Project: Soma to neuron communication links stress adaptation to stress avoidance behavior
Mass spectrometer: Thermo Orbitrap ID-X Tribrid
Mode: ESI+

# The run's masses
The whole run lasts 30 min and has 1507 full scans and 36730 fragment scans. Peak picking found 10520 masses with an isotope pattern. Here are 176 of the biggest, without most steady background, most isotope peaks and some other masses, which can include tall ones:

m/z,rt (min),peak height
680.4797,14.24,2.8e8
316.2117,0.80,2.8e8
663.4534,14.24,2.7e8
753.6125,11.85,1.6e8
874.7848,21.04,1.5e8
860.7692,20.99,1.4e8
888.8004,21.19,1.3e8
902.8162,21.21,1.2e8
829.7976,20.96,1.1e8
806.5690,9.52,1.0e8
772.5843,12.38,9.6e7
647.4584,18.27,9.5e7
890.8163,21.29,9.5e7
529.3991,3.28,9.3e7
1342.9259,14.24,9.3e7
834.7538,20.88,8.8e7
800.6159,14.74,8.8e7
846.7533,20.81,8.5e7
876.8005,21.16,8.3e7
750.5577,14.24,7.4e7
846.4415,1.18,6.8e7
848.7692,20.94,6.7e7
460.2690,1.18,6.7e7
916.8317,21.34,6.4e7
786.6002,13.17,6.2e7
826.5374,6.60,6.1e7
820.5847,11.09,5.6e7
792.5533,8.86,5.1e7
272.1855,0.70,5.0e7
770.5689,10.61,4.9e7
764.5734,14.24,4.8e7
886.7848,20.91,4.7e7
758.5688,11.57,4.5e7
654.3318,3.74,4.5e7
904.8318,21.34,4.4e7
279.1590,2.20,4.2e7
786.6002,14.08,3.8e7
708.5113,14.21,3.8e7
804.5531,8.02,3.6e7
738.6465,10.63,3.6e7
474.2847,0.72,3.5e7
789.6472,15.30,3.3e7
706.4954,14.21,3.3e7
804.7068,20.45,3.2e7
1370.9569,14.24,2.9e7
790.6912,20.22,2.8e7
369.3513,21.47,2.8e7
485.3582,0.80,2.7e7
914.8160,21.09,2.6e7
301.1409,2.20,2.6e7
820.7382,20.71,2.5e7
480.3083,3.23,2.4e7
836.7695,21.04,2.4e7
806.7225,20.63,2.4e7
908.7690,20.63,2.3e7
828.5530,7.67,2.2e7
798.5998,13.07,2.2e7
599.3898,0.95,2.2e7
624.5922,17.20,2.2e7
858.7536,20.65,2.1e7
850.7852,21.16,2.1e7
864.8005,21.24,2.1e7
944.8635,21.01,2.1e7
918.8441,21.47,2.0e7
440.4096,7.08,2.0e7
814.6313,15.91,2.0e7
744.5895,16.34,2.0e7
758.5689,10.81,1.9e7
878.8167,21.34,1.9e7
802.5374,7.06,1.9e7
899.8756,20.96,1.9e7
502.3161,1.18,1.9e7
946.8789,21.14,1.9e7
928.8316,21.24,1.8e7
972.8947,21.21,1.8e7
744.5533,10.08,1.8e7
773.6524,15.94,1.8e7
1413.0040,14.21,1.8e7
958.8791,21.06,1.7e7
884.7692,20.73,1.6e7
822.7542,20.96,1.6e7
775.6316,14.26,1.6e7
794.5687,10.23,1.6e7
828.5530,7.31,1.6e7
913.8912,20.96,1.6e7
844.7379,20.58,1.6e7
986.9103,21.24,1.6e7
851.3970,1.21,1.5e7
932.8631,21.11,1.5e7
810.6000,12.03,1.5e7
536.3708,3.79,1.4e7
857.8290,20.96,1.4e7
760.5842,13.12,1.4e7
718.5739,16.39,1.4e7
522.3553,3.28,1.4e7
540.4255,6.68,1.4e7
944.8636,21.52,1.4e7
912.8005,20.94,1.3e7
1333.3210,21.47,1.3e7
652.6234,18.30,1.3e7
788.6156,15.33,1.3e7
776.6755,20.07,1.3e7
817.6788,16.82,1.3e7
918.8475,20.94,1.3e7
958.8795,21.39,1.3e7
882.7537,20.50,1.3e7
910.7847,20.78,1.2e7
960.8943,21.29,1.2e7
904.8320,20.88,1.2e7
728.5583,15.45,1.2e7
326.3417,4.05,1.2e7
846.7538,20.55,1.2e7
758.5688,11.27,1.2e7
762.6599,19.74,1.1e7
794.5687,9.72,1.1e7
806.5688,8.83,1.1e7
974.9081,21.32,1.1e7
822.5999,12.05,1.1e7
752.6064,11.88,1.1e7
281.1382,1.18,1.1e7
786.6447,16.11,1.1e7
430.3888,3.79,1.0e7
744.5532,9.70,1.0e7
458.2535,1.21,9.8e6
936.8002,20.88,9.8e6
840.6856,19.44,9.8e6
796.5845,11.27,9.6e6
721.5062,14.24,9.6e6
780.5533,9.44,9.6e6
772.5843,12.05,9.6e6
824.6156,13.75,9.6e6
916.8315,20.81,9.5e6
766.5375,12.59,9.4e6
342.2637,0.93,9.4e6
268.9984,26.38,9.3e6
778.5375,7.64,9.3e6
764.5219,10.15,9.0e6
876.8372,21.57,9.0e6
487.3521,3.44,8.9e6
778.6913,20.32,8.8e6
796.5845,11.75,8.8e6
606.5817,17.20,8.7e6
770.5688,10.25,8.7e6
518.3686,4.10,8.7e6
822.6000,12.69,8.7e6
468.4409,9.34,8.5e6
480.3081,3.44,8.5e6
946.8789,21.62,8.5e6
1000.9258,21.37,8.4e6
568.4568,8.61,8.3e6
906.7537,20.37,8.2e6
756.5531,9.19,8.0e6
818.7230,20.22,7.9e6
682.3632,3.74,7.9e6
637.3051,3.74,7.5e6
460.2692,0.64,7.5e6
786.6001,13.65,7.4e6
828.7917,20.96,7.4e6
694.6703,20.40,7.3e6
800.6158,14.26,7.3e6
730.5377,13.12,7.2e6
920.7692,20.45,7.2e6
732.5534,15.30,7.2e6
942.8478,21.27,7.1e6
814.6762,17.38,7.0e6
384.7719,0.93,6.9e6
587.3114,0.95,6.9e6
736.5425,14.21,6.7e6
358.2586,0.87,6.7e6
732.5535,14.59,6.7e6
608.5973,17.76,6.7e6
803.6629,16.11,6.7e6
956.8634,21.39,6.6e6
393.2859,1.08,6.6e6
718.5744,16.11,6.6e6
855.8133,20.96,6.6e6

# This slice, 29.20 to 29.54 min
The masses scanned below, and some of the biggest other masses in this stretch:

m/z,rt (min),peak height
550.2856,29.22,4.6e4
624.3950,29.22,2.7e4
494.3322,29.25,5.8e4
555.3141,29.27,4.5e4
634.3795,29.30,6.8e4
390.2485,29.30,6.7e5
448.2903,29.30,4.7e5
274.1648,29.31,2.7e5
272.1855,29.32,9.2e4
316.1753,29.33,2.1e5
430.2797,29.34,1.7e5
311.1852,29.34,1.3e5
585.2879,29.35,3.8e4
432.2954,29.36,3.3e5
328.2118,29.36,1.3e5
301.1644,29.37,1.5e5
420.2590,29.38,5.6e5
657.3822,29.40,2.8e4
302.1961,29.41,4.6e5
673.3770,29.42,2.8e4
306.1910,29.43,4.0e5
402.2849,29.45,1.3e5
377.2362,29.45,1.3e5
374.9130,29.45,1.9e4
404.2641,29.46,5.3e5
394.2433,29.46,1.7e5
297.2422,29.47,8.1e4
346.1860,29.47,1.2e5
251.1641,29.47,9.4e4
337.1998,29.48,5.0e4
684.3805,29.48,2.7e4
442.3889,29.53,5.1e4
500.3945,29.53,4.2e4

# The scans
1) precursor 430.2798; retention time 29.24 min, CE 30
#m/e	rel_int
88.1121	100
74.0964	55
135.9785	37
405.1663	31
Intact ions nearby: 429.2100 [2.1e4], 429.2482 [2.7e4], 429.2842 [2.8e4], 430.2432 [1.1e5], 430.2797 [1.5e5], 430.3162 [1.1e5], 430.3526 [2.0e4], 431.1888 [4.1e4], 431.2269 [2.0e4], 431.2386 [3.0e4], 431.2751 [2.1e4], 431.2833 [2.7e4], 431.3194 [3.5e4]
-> Ion formula probably C22H40NO7+. This scan alone may not settle the call. The spectrum may be mixed.
Peak formulas, by exact mass:
- 74.0964: C4H12N+
- 88.1121: C5H14N+

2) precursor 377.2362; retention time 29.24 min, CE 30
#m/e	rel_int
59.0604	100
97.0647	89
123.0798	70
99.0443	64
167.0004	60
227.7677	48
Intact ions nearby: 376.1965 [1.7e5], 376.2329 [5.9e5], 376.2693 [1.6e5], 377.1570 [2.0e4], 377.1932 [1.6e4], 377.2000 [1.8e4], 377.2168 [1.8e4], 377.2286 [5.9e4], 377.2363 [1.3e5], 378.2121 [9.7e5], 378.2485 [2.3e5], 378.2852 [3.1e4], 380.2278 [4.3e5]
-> Ion formula probably C18H34NO7+. The selected precursor is its M+1 isotope peak. The spectrum may be mixed.

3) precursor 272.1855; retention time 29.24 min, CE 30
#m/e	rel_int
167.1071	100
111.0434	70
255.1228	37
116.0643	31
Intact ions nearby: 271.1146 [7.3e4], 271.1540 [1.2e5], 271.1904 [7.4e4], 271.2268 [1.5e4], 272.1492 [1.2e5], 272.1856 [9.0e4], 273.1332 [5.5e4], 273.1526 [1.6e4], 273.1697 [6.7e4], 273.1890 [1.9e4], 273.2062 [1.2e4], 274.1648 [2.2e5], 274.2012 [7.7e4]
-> Ion formula probably C14H26NO4+. The spectrum may be mixed.
Peak formulas, by exact mass:
- 111.0434: C6H7O2+ (loss of C8H19NO2)
- 167.1071: C10H15O2+ (loss of C4H11NO2)

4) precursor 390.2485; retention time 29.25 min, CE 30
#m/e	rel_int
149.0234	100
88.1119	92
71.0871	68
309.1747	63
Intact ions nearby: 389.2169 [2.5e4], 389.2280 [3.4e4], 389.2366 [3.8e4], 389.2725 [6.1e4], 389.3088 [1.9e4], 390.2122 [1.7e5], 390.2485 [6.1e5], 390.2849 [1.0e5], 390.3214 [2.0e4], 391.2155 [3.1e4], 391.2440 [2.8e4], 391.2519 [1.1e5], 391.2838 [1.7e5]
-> Ion formula probably C19H36NO7+. This scan alone may not settle the call.
Peak formulas, by exact mass:
- 88.1119: C5H14N+
- 149.0234: C8H5O3+

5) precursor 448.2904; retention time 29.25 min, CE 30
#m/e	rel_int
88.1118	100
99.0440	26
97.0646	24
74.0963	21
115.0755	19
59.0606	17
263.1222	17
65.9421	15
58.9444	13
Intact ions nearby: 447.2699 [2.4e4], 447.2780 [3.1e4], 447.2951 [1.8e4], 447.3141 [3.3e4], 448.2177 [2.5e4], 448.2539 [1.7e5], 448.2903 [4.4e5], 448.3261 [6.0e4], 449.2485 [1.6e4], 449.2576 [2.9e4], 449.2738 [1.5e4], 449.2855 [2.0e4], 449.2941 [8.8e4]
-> Ion formula probably C22H42NO8+.
Peak formulas, by exact mass:
- 74.0963: C4H12N+
- 88.1118: C5H14N+
- 97.0646: C6H9O+
- 99.0440: C5H7O2+
- 115.0755: C6H11O2+

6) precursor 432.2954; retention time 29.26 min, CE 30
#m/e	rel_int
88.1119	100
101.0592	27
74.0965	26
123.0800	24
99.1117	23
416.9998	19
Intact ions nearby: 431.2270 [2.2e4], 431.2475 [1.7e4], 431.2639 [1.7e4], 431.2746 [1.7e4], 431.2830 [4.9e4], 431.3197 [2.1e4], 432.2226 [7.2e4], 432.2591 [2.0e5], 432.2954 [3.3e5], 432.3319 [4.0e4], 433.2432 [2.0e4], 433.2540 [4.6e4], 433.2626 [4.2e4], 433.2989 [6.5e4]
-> Tentative formulas, best first: C22H42NO7+, score 0.86. The first would be C22H41NO7 as [M+H]+. If C22H42NO7+: fragment formulas: 123.0800 C8H11O+, 101.0592 C5H9O2+, 88.1119 C5H14N+, 74.0965 C4H12N+. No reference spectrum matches.

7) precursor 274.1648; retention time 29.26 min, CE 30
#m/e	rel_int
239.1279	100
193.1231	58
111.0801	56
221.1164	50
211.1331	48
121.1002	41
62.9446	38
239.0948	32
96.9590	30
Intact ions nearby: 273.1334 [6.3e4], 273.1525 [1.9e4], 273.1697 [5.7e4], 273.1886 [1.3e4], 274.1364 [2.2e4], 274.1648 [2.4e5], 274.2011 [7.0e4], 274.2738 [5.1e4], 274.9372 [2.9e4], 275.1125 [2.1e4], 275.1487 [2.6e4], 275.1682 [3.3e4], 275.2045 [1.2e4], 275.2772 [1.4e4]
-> Ion formula probably C13H24NO5+.
Peak formulas, by exact mass:
- 111.0801: C7H11O+ (loss of C6H13NO4)
- 121.1002: C9H13+ (loss of C4H11NO5)
- 211.1331: C12H19O3+ (loss of CH5NO2)
- 221.1164: C13H17O3+ (loss of 2 H2O + NH3)
- 239.1279: C13H19O4+ (loss of H2O + NH3)

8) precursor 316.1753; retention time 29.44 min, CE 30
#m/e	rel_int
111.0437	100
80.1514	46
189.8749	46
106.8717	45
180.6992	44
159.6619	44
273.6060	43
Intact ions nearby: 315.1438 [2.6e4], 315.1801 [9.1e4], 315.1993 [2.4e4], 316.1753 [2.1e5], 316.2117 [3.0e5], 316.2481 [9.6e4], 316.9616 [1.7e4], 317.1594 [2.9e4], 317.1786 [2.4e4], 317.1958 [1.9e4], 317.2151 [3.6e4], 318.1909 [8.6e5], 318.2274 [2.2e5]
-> Ion formula probably C15H26NO6+. Much of the strong signal is not assigned to this ion. The spectrum may be mixed.

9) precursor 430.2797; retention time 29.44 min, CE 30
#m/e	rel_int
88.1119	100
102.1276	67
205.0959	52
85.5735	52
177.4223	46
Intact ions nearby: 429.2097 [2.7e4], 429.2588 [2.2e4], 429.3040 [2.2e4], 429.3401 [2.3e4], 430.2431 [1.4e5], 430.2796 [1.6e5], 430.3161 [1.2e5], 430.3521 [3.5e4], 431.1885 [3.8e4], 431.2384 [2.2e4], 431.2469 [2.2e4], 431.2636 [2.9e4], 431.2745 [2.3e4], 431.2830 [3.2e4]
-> Ion formula probably C22H40NO7+. Another ion of the same compound would help confirm this. The spectrum may be mixed.
Peak formulas, by exact mass:
- 88.1119: C5H14N+
- 102.1276: C6H16N+

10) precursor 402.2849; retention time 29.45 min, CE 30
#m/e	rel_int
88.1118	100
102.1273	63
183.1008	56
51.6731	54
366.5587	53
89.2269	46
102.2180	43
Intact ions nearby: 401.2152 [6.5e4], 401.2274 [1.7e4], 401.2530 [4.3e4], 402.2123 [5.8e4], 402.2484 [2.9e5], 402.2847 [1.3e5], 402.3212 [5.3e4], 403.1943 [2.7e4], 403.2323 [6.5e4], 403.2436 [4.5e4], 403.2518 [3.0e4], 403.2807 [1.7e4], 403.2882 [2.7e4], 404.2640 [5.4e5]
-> Ion formula probably C21H40NO6+. The spectrum may be mixed.
Peak formulas, by exact mass:
- 88.1118: C5H14N+
- 102.1273: C6H16N+
- 183.1008: C10H15O3+

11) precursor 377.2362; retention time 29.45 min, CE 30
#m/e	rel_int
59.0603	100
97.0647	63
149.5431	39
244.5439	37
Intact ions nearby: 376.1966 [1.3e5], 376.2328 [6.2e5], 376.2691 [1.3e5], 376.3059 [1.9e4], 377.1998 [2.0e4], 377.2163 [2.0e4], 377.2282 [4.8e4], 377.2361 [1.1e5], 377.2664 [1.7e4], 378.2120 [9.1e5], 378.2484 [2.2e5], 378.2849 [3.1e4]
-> Ion formula probably C18H34NO7+. The selected precursor is its M+1 isotope peak. The spectrum may be mixed.

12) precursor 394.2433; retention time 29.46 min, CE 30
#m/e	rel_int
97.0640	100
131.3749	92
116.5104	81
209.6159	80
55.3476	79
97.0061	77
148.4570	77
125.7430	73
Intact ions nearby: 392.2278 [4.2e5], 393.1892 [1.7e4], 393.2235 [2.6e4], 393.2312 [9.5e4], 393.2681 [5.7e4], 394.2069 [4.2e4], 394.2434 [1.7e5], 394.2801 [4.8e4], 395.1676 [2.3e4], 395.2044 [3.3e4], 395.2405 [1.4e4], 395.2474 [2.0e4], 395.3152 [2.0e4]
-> Ion formula probably C18H36NO8+. Another ion of the same compound would help confirm this. Much of the strong signal is not assigned to this ion.

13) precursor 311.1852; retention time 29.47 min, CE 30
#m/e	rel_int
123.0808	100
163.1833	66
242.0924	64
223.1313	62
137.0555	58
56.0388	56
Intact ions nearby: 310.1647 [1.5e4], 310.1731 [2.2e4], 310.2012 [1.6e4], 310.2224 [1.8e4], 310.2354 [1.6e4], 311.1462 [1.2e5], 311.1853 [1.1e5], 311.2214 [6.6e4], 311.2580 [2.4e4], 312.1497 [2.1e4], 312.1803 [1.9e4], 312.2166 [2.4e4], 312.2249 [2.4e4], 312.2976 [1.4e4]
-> Ion formula probably C17H27O5+. Another ion of the same compound would help confirm this. Much of the strong signal is not assigned to this ion. The spectrum may be mixed.

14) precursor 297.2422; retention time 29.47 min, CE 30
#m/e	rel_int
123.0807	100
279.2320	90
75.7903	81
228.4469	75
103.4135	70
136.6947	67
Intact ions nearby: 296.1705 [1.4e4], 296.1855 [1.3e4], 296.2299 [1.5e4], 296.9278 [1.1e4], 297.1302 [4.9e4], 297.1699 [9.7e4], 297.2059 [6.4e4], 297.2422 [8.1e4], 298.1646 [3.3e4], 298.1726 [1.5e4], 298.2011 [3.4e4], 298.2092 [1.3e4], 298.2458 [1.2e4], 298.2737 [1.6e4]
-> The ion is C18H33O3+. This scan alone may not settle the call. Much of the strong signal is not assigned to this ion. The spectrum may be mixed.

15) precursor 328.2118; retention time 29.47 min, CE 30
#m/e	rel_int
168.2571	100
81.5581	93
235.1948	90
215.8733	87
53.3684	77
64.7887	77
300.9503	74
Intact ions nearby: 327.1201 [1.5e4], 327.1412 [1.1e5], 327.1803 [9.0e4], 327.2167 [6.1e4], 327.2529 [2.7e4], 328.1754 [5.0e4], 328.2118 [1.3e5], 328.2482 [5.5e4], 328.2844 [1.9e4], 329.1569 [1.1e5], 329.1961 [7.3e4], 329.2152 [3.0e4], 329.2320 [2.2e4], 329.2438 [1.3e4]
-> Ion formula probably C17H30NO5+. This scan alone may not settle the call. Much of the strong signal is not assigned to this ion.

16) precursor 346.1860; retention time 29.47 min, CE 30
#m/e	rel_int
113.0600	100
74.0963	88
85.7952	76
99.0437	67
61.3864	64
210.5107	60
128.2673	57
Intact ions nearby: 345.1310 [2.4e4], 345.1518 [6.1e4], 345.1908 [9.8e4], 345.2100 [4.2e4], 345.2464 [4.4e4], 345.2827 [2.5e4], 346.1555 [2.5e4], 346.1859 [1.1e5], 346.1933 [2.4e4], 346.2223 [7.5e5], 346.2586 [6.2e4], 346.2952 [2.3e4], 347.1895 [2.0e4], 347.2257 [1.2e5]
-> Ion formula probably C16H28NO7+. Much of the strong signal is not assigned to this ion. The spectrum may be mixed.

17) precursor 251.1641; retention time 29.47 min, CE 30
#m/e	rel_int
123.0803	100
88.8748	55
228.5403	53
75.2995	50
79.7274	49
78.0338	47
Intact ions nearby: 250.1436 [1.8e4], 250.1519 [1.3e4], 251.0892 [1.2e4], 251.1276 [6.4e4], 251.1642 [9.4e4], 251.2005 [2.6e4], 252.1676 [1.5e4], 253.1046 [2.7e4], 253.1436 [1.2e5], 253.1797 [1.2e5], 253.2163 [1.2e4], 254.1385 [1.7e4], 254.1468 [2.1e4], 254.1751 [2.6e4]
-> Ion formula probably C15H23O3+. Much of the strong signal is not assigned to this ion. The spectrum may be mixed.

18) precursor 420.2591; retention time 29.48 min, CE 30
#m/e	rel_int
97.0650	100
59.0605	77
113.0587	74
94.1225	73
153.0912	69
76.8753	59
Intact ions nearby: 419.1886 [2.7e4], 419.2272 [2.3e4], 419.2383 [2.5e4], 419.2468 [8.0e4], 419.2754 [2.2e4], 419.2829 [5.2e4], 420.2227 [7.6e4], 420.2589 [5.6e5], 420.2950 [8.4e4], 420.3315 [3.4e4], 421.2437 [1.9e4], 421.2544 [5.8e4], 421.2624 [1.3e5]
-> The ion is C20H38NO8+. This scan alone may not settle the call.
Peak formulas, by exact mass:
- 97.0650: C6H9O+
- 113.0587: C6H9O2+
- 153.0912: C9H13O2+

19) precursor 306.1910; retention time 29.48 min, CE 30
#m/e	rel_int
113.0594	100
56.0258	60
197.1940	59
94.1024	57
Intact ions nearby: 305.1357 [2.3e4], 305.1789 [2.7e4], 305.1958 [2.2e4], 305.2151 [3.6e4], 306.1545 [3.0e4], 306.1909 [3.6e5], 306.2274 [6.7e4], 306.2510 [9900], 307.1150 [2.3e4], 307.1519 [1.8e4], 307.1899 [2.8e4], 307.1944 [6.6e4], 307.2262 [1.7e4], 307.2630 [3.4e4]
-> The ion is C14H28NO6+. This scan alone may not settle the call.
Peak formulas, by exact mass:
- 113.0594: C6H9O2+ (loss of C8H19NO4)

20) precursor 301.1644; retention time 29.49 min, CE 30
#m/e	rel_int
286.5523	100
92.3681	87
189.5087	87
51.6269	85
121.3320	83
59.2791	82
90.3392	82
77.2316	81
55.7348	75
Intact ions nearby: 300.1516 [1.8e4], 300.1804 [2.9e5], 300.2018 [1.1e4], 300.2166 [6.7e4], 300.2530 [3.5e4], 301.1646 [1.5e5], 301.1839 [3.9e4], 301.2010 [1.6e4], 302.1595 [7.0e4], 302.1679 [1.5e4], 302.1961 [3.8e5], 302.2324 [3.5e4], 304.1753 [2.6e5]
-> Ion formula probably C15H25O6+. Another ion of the same compound would help confirm this. Much of the strong signal is not assigned to this ion.

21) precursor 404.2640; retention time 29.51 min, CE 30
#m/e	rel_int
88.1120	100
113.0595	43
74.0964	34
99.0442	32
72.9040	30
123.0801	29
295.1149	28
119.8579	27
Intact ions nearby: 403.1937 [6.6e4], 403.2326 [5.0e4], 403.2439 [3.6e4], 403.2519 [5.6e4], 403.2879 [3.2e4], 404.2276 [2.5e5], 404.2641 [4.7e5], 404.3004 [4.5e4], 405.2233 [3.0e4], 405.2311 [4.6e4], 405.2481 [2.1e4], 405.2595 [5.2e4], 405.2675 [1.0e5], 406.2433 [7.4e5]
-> Ion formula probably C20H38NO7+.
Peak formulas, by exact mass:
- 74.0964: C4H12N+
- 88.1120: C5H14N+
- 99.0442: C5H7O2+
- 113.0595: C6H9O2+
- 123.0801: C8H11O+

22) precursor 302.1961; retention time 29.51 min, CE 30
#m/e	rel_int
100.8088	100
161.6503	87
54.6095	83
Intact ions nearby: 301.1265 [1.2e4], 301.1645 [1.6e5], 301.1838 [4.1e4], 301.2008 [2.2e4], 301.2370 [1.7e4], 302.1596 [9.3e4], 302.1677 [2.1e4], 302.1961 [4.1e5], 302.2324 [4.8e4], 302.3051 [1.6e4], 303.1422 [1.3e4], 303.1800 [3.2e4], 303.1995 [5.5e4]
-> The ion is C15H28NO5+. This scan alone may not settle the call. Much of the strong signal is not assigned to this ion.

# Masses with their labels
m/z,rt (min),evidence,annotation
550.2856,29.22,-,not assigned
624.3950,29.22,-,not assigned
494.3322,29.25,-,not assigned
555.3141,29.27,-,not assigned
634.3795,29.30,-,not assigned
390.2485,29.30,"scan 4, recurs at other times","tentatively C19H36NO7+ (perhaps background, or a peak's tail)"
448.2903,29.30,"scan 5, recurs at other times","tentatively C22H42NO8+ (perhaps background, or a peak's tail)"
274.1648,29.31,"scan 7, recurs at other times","tentatively C13H24NO5+ (perhaps background, or a peak's tail)"
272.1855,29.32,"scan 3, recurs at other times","tentatively C14H26NO4+ (the spectrum may be mixed) (perhaps background, or a peak's tail)"
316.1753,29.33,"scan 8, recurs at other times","tentatively C15H26NO6+ (the spectrum may be mixed) (perhaps background, or a peak's tail)"
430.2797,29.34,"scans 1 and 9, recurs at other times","tentatively C22H40NO7+ (the spectrum may be mixed) (perhaps background, or a peak's tail)"
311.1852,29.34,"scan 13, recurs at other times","tentatively C17H27O5+ (the spectrum may be mixed) (perhaps background, or a peak's tail)"
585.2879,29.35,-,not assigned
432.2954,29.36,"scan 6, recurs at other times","not assigned (perhaps background, or a peak's tail)"
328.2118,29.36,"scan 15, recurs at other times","tentatively C17H30NO5+ (the spectrum may be mixed) (perhaps background, or a peak's tail)"
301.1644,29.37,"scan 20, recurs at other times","tentatively C15H25O6+ (the spectrum may be mixed) (perhaps background, or a peak's tail)"
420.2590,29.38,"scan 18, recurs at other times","probably C20H38NO8+ (perhaps background, or a peak's tail)"
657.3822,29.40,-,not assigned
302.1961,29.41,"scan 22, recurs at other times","probably C15H28NO5+ (the spectrum may be mixed) (perhaps background, or a peak's tail)"
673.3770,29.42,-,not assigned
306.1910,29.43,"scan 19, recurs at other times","probably C14H28NO6+ (perhaps background, or a peak's tail)"
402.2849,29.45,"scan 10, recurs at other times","tentatively C21H40NO6+ (the spectrum may be mixed) (perhaps background, or a peak's tail)"
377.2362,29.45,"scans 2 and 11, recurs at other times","perhaps an isotope peak of C18H34NO7+ (perhaps background, or a peak's tail)"
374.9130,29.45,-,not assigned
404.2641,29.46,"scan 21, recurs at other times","tentatively C20H38NO7+ (perhaps background, or a peak's tail)"
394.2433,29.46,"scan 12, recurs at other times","tentatively C18H36NO8+ (the spectrum may be mixed) (perhaps background, or a peak's tail)"
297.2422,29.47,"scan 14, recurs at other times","probably C18H33O3+ (the spectrum may be mixed) (perhaps background, or a peak's tail)"
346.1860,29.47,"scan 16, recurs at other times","tentatively C16H28NO7+ (the spectrum may be mixed) (perhaps background, or a peak's tail)"
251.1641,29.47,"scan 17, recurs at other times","tentatively C15H23O3+ (the spectrum may be mixed) (perhaps background, or a peak's tail)"
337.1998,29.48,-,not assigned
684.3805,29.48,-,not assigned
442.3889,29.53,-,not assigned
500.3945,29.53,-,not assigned